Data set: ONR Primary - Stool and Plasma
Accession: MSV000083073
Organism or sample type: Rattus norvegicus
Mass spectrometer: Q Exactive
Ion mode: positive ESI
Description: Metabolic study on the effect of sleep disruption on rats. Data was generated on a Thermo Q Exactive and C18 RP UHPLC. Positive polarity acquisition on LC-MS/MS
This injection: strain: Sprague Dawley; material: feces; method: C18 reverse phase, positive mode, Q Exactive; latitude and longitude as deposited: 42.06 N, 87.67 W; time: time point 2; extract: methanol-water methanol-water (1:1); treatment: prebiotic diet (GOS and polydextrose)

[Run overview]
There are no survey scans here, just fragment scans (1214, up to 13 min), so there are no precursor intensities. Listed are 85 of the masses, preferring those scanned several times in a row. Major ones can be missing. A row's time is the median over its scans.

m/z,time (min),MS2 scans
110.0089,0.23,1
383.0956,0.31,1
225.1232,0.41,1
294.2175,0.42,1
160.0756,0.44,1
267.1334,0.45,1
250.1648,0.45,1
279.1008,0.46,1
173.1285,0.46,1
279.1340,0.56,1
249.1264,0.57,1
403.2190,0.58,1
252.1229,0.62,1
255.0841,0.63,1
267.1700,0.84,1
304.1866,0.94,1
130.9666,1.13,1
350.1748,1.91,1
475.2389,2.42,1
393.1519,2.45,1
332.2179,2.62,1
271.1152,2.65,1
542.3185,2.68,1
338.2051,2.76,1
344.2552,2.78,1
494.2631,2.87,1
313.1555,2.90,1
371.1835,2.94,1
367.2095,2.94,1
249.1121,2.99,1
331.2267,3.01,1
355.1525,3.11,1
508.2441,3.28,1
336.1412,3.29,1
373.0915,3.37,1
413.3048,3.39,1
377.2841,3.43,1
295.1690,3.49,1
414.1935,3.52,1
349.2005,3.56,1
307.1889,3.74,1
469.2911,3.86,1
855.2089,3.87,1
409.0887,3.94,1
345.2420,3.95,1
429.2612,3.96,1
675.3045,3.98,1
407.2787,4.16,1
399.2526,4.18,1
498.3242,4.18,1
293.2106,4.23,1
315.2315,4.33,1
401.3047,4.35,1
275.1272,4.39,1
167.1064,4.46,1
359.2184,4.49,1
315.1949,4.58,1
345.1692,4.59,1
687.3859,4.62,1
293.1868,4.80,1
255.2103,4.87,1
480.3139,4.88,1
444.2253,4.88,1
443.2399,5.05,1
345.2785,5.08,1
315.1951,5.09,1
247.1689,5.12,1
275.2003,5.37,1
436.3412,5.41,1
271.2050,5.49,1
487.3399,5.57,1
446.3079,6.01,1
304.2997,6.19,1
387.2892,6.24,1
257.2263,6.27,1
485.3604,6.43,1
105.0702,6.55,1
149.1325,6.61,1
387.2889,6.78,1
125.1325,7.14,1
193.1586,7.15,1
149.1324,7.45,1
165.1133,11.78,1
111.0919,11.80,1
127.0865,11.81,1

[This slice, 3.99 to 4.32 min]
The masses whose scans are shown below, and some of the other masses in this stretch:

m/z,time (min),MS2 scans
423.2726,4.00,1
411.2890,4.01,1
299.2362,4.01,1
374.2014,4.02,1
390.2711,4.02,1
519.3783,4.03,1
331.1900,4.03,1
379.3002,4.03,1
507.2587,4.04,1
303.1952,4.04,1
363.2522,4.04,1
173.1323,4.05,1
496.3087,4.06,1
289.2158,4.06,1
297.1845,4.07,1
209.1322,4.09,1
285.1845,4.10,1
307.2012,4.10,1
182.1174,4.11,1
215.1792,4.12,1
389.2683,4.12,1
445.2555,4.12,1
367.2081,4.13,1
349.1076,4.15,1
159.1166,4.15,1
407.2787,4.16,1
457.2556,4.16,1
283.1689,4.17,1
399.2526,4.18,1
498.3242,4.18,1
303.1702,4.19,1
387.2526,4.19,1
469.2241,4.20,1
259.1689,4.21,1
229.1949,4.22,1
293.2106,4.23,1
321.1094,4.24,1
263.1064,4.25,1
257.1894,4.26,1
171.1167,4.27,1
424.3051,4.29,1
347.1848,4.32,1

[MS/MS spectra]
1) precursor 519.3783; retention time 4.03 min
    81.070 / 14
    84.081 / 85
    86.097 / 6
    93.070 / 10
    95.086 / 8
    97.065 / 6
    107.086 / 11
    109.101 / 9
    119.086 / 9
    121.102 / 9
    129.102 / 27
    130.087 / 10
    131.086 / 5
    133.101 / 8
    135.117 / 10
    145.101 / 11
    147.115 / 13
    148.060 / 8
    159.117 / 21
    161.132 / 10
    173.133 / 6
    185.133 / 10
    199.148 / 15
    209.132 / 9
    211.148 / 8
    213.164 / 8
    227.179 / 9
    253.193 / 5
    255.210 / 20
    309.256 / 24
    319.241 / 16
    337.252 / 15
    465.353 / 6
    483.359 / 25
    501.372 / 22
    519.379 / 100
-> The ion is C30H51N2O5+.
Peak assignments:
- 81.070: C6H9+
- 84.081: C5H10N+
- 86.097: C5H12N+
- 93.070: C7H9+
- 95.086: C7H11+
- 97.065: C6H9O+
- 107.086: C8H11+
- 109.101: C8H13+
- 119.086: C9H11+
- 121.102: C9H13+
- 129.102: C6H13N2O+
- 130.087: C6H12NO2+
- 131.086: C10H11+
- 133.101: C10H13+
- 135.117: C10H15+
- 145.101: C11H13+
- 148.060: C5H10NO4+
- 159.117: C12H15+
- 161.132: C12H17+
- 173.133: C13H17+
- 185.133: C14H17+
- 199.148: C15H19+
- 209.132: C16H17+
- 211.148: C16H19+
- 213.164: C16H21+
- 227.179: C17H23+
- 255.210: C19H27+
- 483.359: C30H47N2O3+ (2 H2O lost)
- 519.379: C30H51N2O5+ (precursor)

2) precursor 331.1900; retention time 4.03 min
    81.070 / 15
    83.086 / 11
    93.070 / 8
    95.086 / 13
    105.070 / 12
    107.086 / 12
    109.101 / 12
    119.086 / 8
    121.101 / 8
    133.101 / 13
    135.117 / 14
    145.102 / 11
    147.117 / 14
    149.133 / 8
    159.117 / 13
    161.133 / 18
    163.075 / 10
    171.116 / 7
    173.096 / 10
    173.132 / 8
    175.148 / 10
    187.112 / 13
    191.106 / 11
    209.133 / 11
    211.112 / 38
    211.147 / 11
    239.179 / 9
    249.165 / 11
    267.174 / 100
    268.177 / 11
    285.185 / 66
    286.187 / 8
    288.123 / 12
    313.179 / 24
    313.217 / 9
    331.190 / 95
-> Ion C20H27O4+, likely [M+H]+ of C20H26O4; structure open.
Candidates for C20H26O4 [M+H]+, with the chance of each:
- 15-Hydroxy-7-oxodehydroabietic acid, CC(C)(O)c1ccc2c(c1)C(=O)CC1C(C)(C(=O)O)CCCC21C (34%)
- C=C1C(=O)C23CCC4C(C)(C(=O)O)CCCC4(C)C2=CCC1(O)C3 (9%)
- C=C(CO)c1ccc2c(c1)C(O)CC1C(C)(C(=O)O)CCCC21C (7%)
- C=C1C(=O)C23CC1CC=C2C1(C)CCCC(C)(C(=O)O)C1C(O)C3 (4%)
- none of these (46%)
Peak assignments:
- 81.070: C6H9+
- 83.086: C6H11+
- 93.070: C7H9+
- 95.086: C7H11+
- 105.070: C8H9+
- 107.086: C8H11+
- 109.101: C8H13+
- 119.086: C9H11+
- 121.101: C9H13+
- 133.101: C10H13+ (C10H14O4 lost)
- 135.117: C10H15+ (C10H12O4 lost)
- 145.102: C11H13+ (C9H14O4 lost)
- 147.117: C11H15+ (C9H12O4 lost)
- 149.133: C11H17+ (C9H10O4 lost)
- 159.117: C12H15+ (C8H12O4 lost)
- 161.133: C12H17+ (C8H10O4 lost)
- 163.075: C10H11O2+ (C10H16O2 lost)
- 171.116: C13H15+ (C7H12O4 lost)
- 173.096: C12H13O+ (C8H14O3 lost)
- 173.132: C13H17+ (C7H10O4 lost)
- 175.148: C13H19+ (C7H8O4 lost)
- 187.112: C13H15O+ (C7H12O3 lost)
- 191.106: C12H15O2+ (C8H12O2 lost)
- 209.133: C16H17+ (C4H10O4 lost)
- 211.112: C15H15O+ (C5H12O3 lost)
- 239.179: C18H23+ (C2H4O4 lost)
- 267.174: C19H23O+ (CH2O2 + H2O lost)
- 285.185: C19H25O2+ (CH2O2 lost)
- 313.179: C20H25O3+ (H2O lost)
- 331.190: C20H27O4+ (precursor)

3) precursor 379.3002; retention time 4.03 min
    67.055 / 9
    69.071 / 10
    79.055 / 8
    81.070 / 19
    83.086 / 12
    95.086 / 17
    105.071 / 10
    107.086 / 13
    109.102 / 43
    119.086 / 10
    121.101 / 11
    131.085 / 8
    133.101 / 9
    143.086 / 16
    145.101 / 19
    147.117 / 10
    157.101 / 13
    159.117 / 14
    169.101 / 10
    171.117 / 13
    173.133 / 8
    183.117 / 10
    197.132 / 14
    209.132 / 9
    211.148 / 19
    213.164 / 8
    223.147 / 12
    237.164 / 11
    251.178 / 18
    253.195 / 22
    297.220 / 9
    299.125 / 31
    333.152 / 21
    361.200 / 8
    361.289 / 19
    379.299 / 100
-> The ion is C27H39O+.
Peak assignments:
- 67.055: C5H7+
- 69.071: C5H9+
- 79.055: C6H7+
- 81.070: C6H9+
- 83.086: C6H11+
- 95.086: C7H11+
- 105.071: C8H9+
- 107.086: C8H11+
- 109.102: C8H13+
- 119.086: C9H11+
- 121.101: C9H13+
- 131.085: C10H11+
- 133.101: C10H13+
- 143.086: C11H11+
- 145.101: C11H13+
- 147.117: C11H15+
- 157.101: C12H13+
- 159.117: C12H15+
- 169.101: C13H13+
- 171.117: C13H15+
- 173.133: C13H17+
- 183.117: C14H15+ (C13H24O lost)
- 197.132: C15H17+ (C12H22O lost)
- 209.132: C16H17+ (C11H22O lost)
- 211.148: C16H19+ (C11H20O lost)
- 213.164: C16H21+ (C11H18O lost)
- 237.164: C18H21+ (C9H18O lost)
- 253.195: C19H25+ (C8H14O lost)
- 297.220: C21H29O+ (C6H10 lost)
- 361.289: C27H37+ (H2O lost)
- 379.299: C27H39O+ (precursor)

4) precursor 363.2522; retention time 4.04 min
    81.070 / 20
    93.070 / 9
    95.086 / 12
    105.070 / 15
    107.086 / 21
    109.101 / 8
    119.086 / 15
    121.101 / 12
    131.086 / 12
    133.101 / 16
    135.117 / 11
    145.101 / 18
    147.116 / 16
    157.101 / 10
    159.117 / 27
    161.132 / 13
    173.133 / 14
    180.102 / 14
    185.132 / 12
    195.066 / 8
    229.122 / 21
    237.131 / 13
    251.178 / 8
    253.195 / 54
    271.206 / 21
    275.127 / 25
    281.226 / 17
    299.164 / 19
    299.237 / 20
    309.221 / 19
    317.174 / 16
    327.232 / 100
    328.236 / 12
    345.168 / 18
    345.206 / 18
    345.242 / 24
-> The ion is C22H35O4+. Class: Steroids and steroid derivatives.
Peak assignments:
- 81.070: C6H9+
- 93.070: C7H9+
- 95.086: C7H11+
- 105.070: C8H9+
- 107.086: C8H11+
- 109.101: C8H13+
- 119.086: C9H11+
- 121.101: C9H13+
- 131.086: C10H11+
- 133.101: C10H13+
- 135.117: C10H15+
- 145.101: C11H13+
- 147.116: C11H15+
- 157.101: C12H13+
- 159.117: C12H15+
- 161.132: C12H17+
- 173.133: C13H17+ (C9H18O4 lost)
- 185.132: C14H17+ (C8H18O4 lost)
- 195.066: C10H11O4+ (C12H24 lost)
- 253.195: C19H25+
- 271.206: C19H27O+ (C3H8O3 lost)
- 281.226: C21H29+
- 299.237: C21H31O+ (CH2O2 + H2O lost)
- 309.221: C22H29O+ (3 H2O lost)
- 327.232: C22H31O2+ (2 H2O lost)
- 345.242: C22H33O3+ (H2O lost)

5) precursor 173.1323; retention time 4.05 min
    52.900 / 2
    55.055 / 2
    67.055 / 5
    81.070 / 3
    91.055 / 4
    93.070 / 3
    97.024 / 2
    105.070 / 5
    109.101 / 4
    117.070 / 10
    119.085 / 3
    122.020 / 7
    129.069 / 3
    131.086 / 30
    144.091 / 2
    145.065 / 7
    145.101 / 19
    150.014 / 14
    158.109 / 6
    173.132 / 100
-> The ion is C13H17+.
Candidates, with the chance of each:
- 4,6,7-trimethyl-1,2,3,4-tetrahydronaphthalen-1-ol, Cc1cc2c(cc1C)C(O)CCC2C as [M+H-H2O]+ (5%)
- 2,2,4,7-tetramethyl-1,3-dihydroinden-1-ol, Cc1ccc(C)c2c1CC(C)(C)C2O as [M+H-H2O]+ (4%)
- 1,1,6-Trimethyl-1,2-dihydronaphthalene, Cc1ccc2c(c1)C=CCC2(C)C as [M+H]+ (3%)
- none of these (88%)
Peak assignments:
- 55.055: C4H7+ (C9H10 lost)
- 67.055: C5H7+ (C8H10 lost)
- 81.070: C6H9+ (C7H8 lost)
- 91.055: C7H7+ (C6H10 lost)
- 93.070: C7H9+ (C6H8 lost)
- 105.070: C8H9+ (C5H8 lost)
- 109.101: C8H13+ (C5H4 lost)
- 117.070: C9H9+ (C4H8 lost)
- 119.085: C9H11+ (C4H6 lost)
- 129.069: C10H9+ (C3H8 lost)
- 131.086: C10H11+ (C3H6 lost)
- 145.101: C11H13+ (C2H4 lost)
- 158.109: C12H14+•
- 173.132: C13H17+ (precursor)

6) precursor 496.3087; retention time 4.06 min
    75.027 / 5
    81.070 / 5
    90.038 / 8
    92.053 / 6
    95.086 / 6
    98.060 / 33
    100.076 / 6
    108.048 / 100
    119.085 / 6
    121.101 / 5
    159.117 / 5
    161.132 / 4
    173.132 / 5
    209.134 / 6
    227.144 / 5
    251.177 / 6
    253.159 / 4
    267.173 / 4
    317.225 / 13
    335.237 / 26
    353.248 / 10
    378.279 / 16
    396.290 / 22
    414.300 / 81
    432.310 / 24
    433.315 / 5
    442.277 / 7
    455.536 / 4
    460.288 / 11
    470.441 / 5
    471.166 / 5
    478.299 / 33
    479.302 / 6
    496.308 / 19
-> The ion is C27H46NO5S+. Class: Steroids and steroid derivatives.
Peak assignments:
- 75.027: C3H7S+
- 81.070: C6H9+
- 90.038: C3H8NS+
- 92.053: C3H10NS+
- 95.086: C7H11+
- 98.060: C5H8NO+
- 100.076: C5H10NO+
- 108.048: C3H10NOS+
- 119.085: C9H11+
- 121.101: C9H13+
- 159.117: C12H15+
- 161.132: C12H17+
- 173.132: C13H17+
- 227.144: C16H19O+
- 253.159: C18H21O+
- 335.237: C24H31O+
- 353.248: C24H33O2+
- 378.279: C26H36NO+
- 396.290: C26H38NO2+
- 414.300: C26H40NO3+
- 432.310: C26H42NO4+ (CH4OS lost)
- 442.277: C27H40NO2S+ (3 H2O lost)
- 460.288: C27H42NO3S+ (2 H2O lost)
- 478.299: C27H44NO4S+ (H2O lost)
- 496.308: C27H46NO5S+ (precursor)

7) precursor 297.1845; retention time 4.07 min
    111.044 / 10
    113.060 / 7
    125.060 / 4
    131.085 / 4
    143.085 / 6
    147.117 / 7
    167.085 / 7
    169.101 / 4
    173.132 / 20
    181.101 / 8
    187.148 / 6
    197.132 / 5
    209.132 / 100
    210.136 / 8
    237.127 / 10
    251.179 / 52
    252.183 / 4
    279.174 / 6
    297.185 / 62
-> Ion C20H25O2+, likely [M+H]+ of C20H24O2; structure open.
Candidates for C20H24O2 [M+H]+, with the chance of each:
- CC(C)c1ccc2c(c1)CCC1C3=C(CCC21C)C(=O)OC3 (44%)
- none of these (56%)
Peak assignments:
- 111.044: C6H7O2+ (C14H18 lost)
- 113.060: C6H9O2+ (C14H16 lost)
- 125.060: C7H9O2+ (C13H16 lost)
- 131.085: C10H11+ (C10H14O2 lost)
- 143.085: C11H11+ (C9H14O2 lost)
- 147.117: C11H15+ (C9H10O2 lost)
- 167.085: C13H11+ (C7H14O2 lost)
- 169.101: C13H13+ (C7H12O2 lost)
- 173.132: C13H17+ (C7H8O2 lost)
- 181.101: C14H13+ (C6H12O2 lost)
- 187.148: C14H19+ (C6H6O2 lost)
- 197.132: C15H17+ (C5H8O2 lost)
- 209.132: C16H17+ (C4H8O2 lost)
- 237.127: C17H17O+ (C3H8O lost)
- 251.179: C19H23+ (CH2O2 lost)
- 279.174: C20H23O+ (H2O lost)
- 297.185: C20H25O2+ (precursor)

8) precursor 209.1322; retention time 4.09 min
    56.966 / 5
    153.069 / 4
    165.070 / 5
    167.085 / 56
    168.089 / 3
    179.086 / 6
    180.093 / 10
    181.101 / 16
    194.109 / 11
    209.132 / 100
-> The ion is C16H17+. May be an in-source fragment.
Peak assignments:
- 153.069: C12H9+ (C4H8 lost)
- 165.070: C13H9+ (C3H8 lost)
- 167.085: C13H11+ (C3H6 lost)
- 179.086: C14H11+ (C2H6 lost)
- 180.093: C14H12+•
- 181.101: C14H13+ (C2H4 lost)
- 194.109: C15H14+•
- 209.132: C16H17+ (precursor)

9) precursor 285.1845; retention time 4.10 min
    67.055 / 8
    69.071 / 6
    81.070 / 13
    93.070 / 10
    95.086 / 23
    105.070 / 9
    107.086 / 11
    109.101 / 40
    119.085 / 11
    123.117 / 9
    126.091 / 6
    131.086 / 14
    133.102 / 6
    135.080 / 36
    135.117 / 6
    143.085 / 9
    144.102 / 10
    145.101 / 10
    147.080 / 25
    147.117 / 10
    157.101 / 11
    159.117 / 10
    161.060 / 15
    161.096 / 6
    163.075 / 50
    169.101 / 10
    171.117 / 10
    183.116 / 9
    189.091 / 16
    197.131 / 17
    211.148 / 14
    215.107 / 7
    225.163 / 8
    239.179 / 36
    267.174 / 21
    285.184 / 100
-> The ion is C19H25O2+.
Peak assignments:
- 67.055: C5H7+
- 69.071: C5H9+
- 81.070: C6H9+
- 93.070: C7H9+ (C12H16O2 lost)
- 95.086: C7H11+ (C12H14O2 lost)
- 105.070: C8H9+ (C11H16O2 lost)
- 107.086: C8H11+ (C11H14O2 lost)
- 109.101: C8H13+ (C11H12O2 lost)
- 119.085: C9H11+ (C10H14O2 lost)
- 123.117: C9H15+ (C10H10O2 lost)
- 131.086: C10H11+ (C9H14O2 lost)
- 133.102: C10H13+ (C9H12O2 lost)
- 135.080: C9H11O+ (C10H14O lost)
- 135.117: C10H15+ (C9H10O2 lost)
- 143.085: C11H11+ (C8H14O2 lost)
- 145.101: C11H13+ (C8H12O2 lost)
- 147.080: C10H11O+ (C9H14O lost)
- 147.117: C11H15+ (C8H10O2 lost)
- 157.101: C12H13+ (C7H12O2 lost)
- 159.117: C12H15+ (C7H10O2 lost)
- 161.060: C10H9O2+ (C9H16 lost)
- 161.096: C11H13O+ (C8H12O lost)
- 163.075: C10H11O2+ (C9H14 lost)
- 169.101: C13H13+ (C6H12O2 lost)
- 171.117: C13H15+ (C6H10O2 lost)
- 183.116: C14H15+ (C5H10O2 lost)
- 189.091: C12H13O2+ (C7H12 lost)
- 211.148: C16H19+ (C3H6O2 lost)
- 215.107: C14H15O2+ (C5H10 lost)
- 239.179: C18H23+ (CH2O2 lost)
- 267.174: C19H23O+ (H2O lost)
- 285.184: C19H25O2+ (precursor)

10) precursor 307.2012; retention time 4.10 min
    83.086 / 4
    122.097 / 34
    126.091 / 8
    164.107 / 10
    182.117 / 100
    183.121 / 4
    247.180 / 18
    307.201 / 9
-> Tentative composition C17H27N2O3+.
Peak assignments:
- 83.086: C6H11+
- 122.097: C8H12N+ (C9H15NO3 lost)
- 126.091: C7H12NO+ (C10H15NO2 lost)
- 164.107: C10H14NO+ (C7H13NO2 lost)
- 182.117: C10H16NO2+ (C7H11NO lost)
- 247.180: C15H23N2O+ (C2H4O2 lost)
- 307.201: C17H27N2O3+ (precursor)

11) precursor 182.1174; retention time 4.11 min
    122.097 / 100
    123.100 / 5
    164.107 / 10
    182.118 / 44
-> The ion is C10H16NO2+.
Peak assignments:
- 122.097: C8H12N+ (C2H4O2 lost)
- 164.107: C10H14NO+ (H2O lost)
- 182.118: C10H16NO2+ (precursor)

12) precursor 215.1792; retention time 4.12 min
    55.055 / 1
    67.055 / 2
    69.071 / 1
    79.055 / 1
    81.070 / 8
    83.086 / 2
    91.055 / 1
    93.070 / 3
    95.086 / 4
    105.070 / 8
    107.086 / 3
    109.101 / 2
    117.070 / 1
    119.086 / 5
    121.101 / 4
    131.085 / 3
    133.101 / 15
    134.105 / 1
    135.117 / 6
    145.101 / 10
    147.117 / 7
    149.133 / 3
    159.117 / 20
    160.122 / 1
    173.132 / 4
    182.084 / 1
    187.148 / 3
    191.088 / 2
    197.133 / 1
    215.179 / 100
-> The ion is C16H23+.
Peak assignments:
- 55.055: C4H7+ (C12H16 lost)
- 67.055: C5H7+ (C11H16 lost)
- 69.071: C5H9+ (C11H14 lost)
- 79.055: C6H7+ (C10H16 lost)
- 81.070: C6H9+ (C10H14 lost)
- 83.086: C6H11+ (C10H12 lost)
- 91.055: C7H7+ (C9H16 lost)
- 93.070: C7H9+ (C9H14 lost)
- 95.086: C7H11+ (C9H12 lost)
- 105.070: C8H9+ (C8H14 lost)
- 107.086: C8H11+ (C8H12 lost)
- 109.101: C8H13+ (C8H10 lost)
- 117.070: C9H9+ (C7H14 lost)
- 119.086: C9H11+ (C7H12 lost)
- 121.101: C9H13+ (C7H10 lost)
- 131.085: C10H11+ (C6H12 lost)
- 133.101: C10H13+ (C6H10 lost)
- 135.117: C10H15+ (C6H8 lost)
- 145.101: C11H13+ (C5H10 lost)
- 147.117: C11H15+ (C5H8 lost)
- 149.133: C11H17+ (C5H6 lost)
- 159.117: C12H15+ (C4H8 lost)
- 173.132: C13H17+ (C3H6 lost)
- 187.148: C14H19+ (C2H4 lost)
- 215.179: C16H23+ (precursor)

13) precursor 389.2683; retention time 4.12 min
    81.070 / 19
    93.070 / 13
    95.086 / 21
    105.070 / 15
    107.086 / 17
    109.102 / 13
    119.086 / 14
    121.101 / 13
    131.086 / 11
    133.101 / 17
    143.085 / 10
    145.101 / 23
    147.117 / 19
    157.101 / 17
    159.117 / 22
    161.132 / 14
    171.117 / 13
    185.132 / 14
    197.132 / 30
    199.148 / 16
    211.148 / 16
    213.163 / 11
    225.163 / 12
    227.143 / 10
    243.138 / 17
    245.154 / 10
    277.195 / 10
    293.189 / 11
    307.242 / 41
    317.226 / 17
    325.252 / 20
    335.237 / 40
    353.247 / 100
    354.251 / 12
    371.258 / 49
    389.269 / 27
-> The ion is C24H37O4+.
Peak assignments:
- 81.070: C6H9+
- 93.070: C7H9+
- 95.086: C7H11+
- 105.070: C8H9+
- 107.086: C8H11+
- 109.102: C8H13+
- 119.086: C9H11+
- 121.101: C9H13+
- 131.086: C10H11+
- 133.101: C10H13+
- 143.085: C11H11+
- 145.101: C11H13+
- 147.117: C11H15+
- 157.101: C12H13+
- 159.117: C12H15+
- 161.132: C12H17+
- 171.117: C13H15+
- 185.132: C14H17+
- 197.132: C15H17+ (C9H20O4 lost)
- 199.148: C15H19+ (C9H18O4 lost)
- 211.148: C16H19+ (C8H18O4 lost)
- 213.163: C16H21+ (C8H16O4 lost)
- 225.163: C17H21+ (C7H16O4 lost)
- 227.143: C16H19O+ (C8H18O3 lost)
- 243.138: C16H19O2+ (C8H18O2 lost)
- 245.154: C16H21O2+ (C8H16O2 lost)
- 277.195: C21H25+
- 293.189: C21H25O+
- 307.242: C23H31+
- 317.226: C24H29+
- 325.252: C23H33O+ (CH2O2 + H2O lost)
- 335.237: C24H31O+ (3 H2O lost)
- 353.247: C24H33O2+ (2 H2O lost)
- 371.258: C24H35O3+ (H2O lost)
- 389.269: C24H37O4+ (precursor)

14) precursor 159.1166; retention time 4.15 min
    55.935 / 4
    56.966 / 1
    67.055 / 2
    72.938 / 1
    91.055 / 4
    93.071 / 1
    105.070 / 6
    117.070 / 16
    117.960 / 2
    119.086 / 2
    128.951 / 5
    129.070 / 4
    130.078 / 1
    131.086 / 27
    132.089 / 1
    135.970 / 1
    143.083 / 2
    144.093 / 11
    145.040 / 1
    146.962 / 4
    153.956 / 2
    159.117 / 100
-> The ion is C12H15+.
Candidates for C12H16O [M+H-H2O]+, with the chance of each:
- 4,6-dimethyl-1,2,3,4-tetrahydronaphthalen-1-ol, Cc1ccc2c(c1)C(C)CCC2O (9%)
- 1,6-dimethyl-3,4-dihydro-2H-naphthalen-1-ol, Cc1ccc2c(c1)CCCC2(C)O (9%)
- 4,5-dimethyl-1,2,3,4-tetrahydronaphthalen-1-ol, Cc1cccc2c1C(C)CCC2O (5%)
- 2,2,5-trimethyl-1,3-dihydroinden-1-ol, Cc1ccc2c(c1)CC(C)(C)C2O (3%)
- none of these (74%)
Peak assignments:
- 67.055: C5H7+ (C7H8 lost)
- 91.055: C7H7+ (C5H8 lost)
- 93.071: C7H9+ (C5H6 lost)
- 105.070: C8H9+ (C4H6 lost)
- 117.070: C9H9+ (C3H6 lost)
- 119.086: C9H11+ (C3H4 lost)
- 129.070: C10H9+ (C2H6 lost)
- 131.086: C10H11+ (C2H4 lost)
- 144.093: C11H12+•
- 159.117: C12H15+ (precursor)

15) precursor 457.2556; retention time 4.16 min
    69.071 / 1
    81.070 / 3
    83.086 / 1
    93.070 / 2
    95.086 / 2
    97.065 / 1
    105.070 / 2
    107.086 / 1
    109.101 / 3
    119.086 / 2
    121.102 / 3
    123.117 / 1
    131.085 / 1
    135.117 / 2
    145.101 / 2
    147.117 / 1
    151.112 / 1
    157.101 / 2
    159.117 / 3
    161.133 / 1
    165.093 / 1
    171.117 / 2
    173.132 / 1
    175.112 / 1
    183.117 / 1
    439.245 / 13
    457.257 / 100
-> Ion C25H38NaO6+, likely [M+Na]+ of C25H38O6; structure open.
Peak assignments:
- 69.071: C5H9+
- 81.070: C6H9+
- 83.086: C6H11+
- 93.070: C7H9+
- 95.086: C7H11+
- 97.065: C6H9O+
- 105.070: C8H9+
- 107.086: C8H11+
- 109.101: C8H13+
- 119.086: C9H11+
- 121.102: C9H13+
- 123.117: C9H15+
- 131.085: C10H11+
- 135.117: C10H15+
- 145.101: C11H13+
- 147.117: C11H15+
- 151.112: C10H15O+
- 157.101: C12H13+
- 159.117: C12H15+
- 161.133: C12H17+
- 171.117: C13H15+
- 173.132: C13H17+
- 175.112: C12H15O+
- 183.117: C14H15+
- 439.245: C25H36NaO5+ (H2O lost)
- 457.257: C25H38NaO6+ (precursor)

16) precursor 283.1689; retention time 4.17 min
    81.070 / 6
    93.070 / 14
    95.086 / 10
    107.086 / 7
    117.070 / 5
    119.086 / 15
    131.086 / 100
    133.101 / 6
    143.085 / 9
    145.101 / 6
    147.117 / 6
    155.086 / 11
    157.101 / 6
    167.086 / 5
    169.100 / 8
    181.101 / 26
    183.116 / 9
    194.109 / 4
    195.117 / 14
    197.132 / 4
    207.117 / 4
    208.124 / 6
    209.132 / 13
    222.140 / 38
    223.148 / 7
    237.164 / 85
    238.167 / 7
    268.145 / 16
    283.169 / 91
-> The ion is C19H23O2+.
Peak assignments:
- 81.070: C6H9+
- 93.070: C7H9+ (C12H14O2 lost)
- 95.086: C7H11+ (C12H12O2 lost)
- 107.086: C8H11+ (C11H12O2 lost)
- 117.070: C9H9+ (C10H14O2 lost)
- 119.086: C9H11+ (C10H12O2 lost)
- 131.086: C10H11+ (C9H12O2 lost)
- 133.101: C10H13+ (C9H10O2 lost)
- 143.085: C11H11+ (C8H12O2 lost)
- 145.101: C11H13+ (C8H10O2 lost)
- 147.117: C11H15+ (C8H8O2 lost)
- 155.086: C12H11+ (C7H12O2 lost)
- 157.101: C12H13+ (C7H10O2 lost)
- 167.086: C13H11+ (C6H12O2 lost)
- 169.100: C13H13+ (C6H10O2 lost)
- 181.101: C14H13+ (C5H10O2 lost)
- 183.116: C14H15+ (C5H8O2 lost)
- 195.117: C15H15+ (C4H8O2 lost)
- 197.132: C15H17+ (C4H6O2 lost)
- 207.117: C16H15+ (C3H8O2 lost)
- 209.132: C16H17+ (C3H6O2 lost)
- 222.140: C17H18+•
- 223.148: C17H19+ (C2H4O2 lost)
- 237.164: C18H21+ (CH2O2 lost)
- 268.145: C18H20O2+•
- 283.169: C19H23O2+ (precursor)

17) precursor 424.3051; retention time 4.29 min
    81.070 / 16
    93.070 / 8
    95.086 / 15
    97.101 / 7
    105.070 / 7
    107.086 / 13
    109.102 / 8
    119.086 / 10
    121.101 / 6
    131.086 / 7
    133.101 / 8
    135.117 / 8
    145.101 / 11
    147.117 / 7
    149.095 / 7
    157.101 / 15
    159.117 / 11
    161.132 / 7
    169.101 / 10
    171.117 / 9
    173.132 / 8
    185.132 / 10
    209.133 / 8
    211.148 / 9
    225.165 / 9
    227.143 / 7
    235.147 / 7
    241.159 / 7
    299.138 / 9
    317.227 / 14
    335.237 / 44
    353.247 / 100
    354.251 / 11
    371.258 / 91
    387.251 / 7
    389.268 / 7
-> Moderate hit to 3-Dehydrocholic acid, CC(CCC(=O)O)C1CCC2C3C(O)CC4CC(=O)CCC4(C)C3CC(O)C12C; C24H38O5 as [M+NH4]+. The formula is firmer than the structure.
Peak assignments:
- 81.070: C6H9+
- 93.070: C7H9+
- 95.086: C7H11+
- 105.070: C8H9+
- 107.086: C8H11+
- 119.086: C9H11+
- 121.101: C9H13+
- 131.086: C10H11+
- 133.101: C10H13+
- 145.101: C11H13+
- 147.117: C11H15+
- 157.101: C12H13+
- 159.117: C12H15+
- 169.101: C13H13+
- 171.117: C13H15+
- 173.132: C13H17+
- 185.132: C14H17+
- 211.148: C16H19+
- 335.237: C24H31O+
- 353.247: C24H33O2+
- 371.258: C24H35O3+ (2 H2O + NH3 lost)

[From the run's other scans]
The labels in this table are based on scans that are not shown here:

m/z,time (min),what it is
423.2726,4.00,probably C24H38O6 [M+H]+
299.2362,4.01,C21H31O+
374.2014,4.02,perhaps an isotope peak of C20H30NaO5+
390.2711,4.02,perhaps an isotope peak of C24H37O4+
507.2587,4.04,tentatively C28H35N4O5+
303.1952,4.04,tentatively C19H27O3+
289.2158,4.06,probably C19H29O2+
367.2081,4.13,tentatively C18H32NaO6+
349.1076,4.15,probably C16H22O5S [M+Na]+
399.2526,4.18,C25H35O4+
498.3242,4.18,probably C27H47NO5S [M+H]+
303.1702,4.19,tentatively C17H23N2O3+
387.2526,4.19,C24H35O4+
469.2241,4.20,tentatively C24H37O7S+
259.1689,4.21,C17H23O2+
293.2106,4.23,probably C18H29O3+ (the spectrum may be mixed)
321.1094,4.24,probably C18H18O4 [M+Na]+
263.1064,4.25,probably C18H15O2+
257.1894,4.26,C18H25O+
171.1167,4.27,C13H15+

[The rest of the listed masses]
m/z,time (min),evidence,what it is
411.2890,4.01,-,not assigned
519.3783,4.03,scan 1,C30H51N2O5+
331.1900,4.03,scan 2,probably C20H26O4 [M+H]+
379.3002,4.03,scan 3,C27H39O+
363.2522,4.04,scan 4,C22H35O4+
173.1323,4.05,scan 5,C13H17+
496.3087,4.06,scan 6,C27H46NO5S+
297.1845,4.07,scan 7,probably C20H24O2 [M+H]+
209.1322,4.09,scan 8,C16H17+
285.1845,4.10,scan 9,C19H25O2+
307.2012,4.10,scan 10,tentatively C17H27N2O3+
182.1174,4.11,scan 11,C10H16NO2+
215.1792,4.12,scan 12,C16H23+
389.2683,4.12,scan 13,C24H37O4+
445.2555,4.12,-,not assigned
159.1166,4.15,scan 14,C12H15+
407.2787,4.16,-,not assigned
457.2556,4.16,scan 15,probably C25H38O6 [M+Na]+
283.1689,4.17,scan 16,C19H23O2+
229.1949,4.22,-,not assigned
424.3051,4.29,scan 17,"tentatively 3-Dehydrocholic acid or an isomer, C24H38O5 [M+NH4]+"
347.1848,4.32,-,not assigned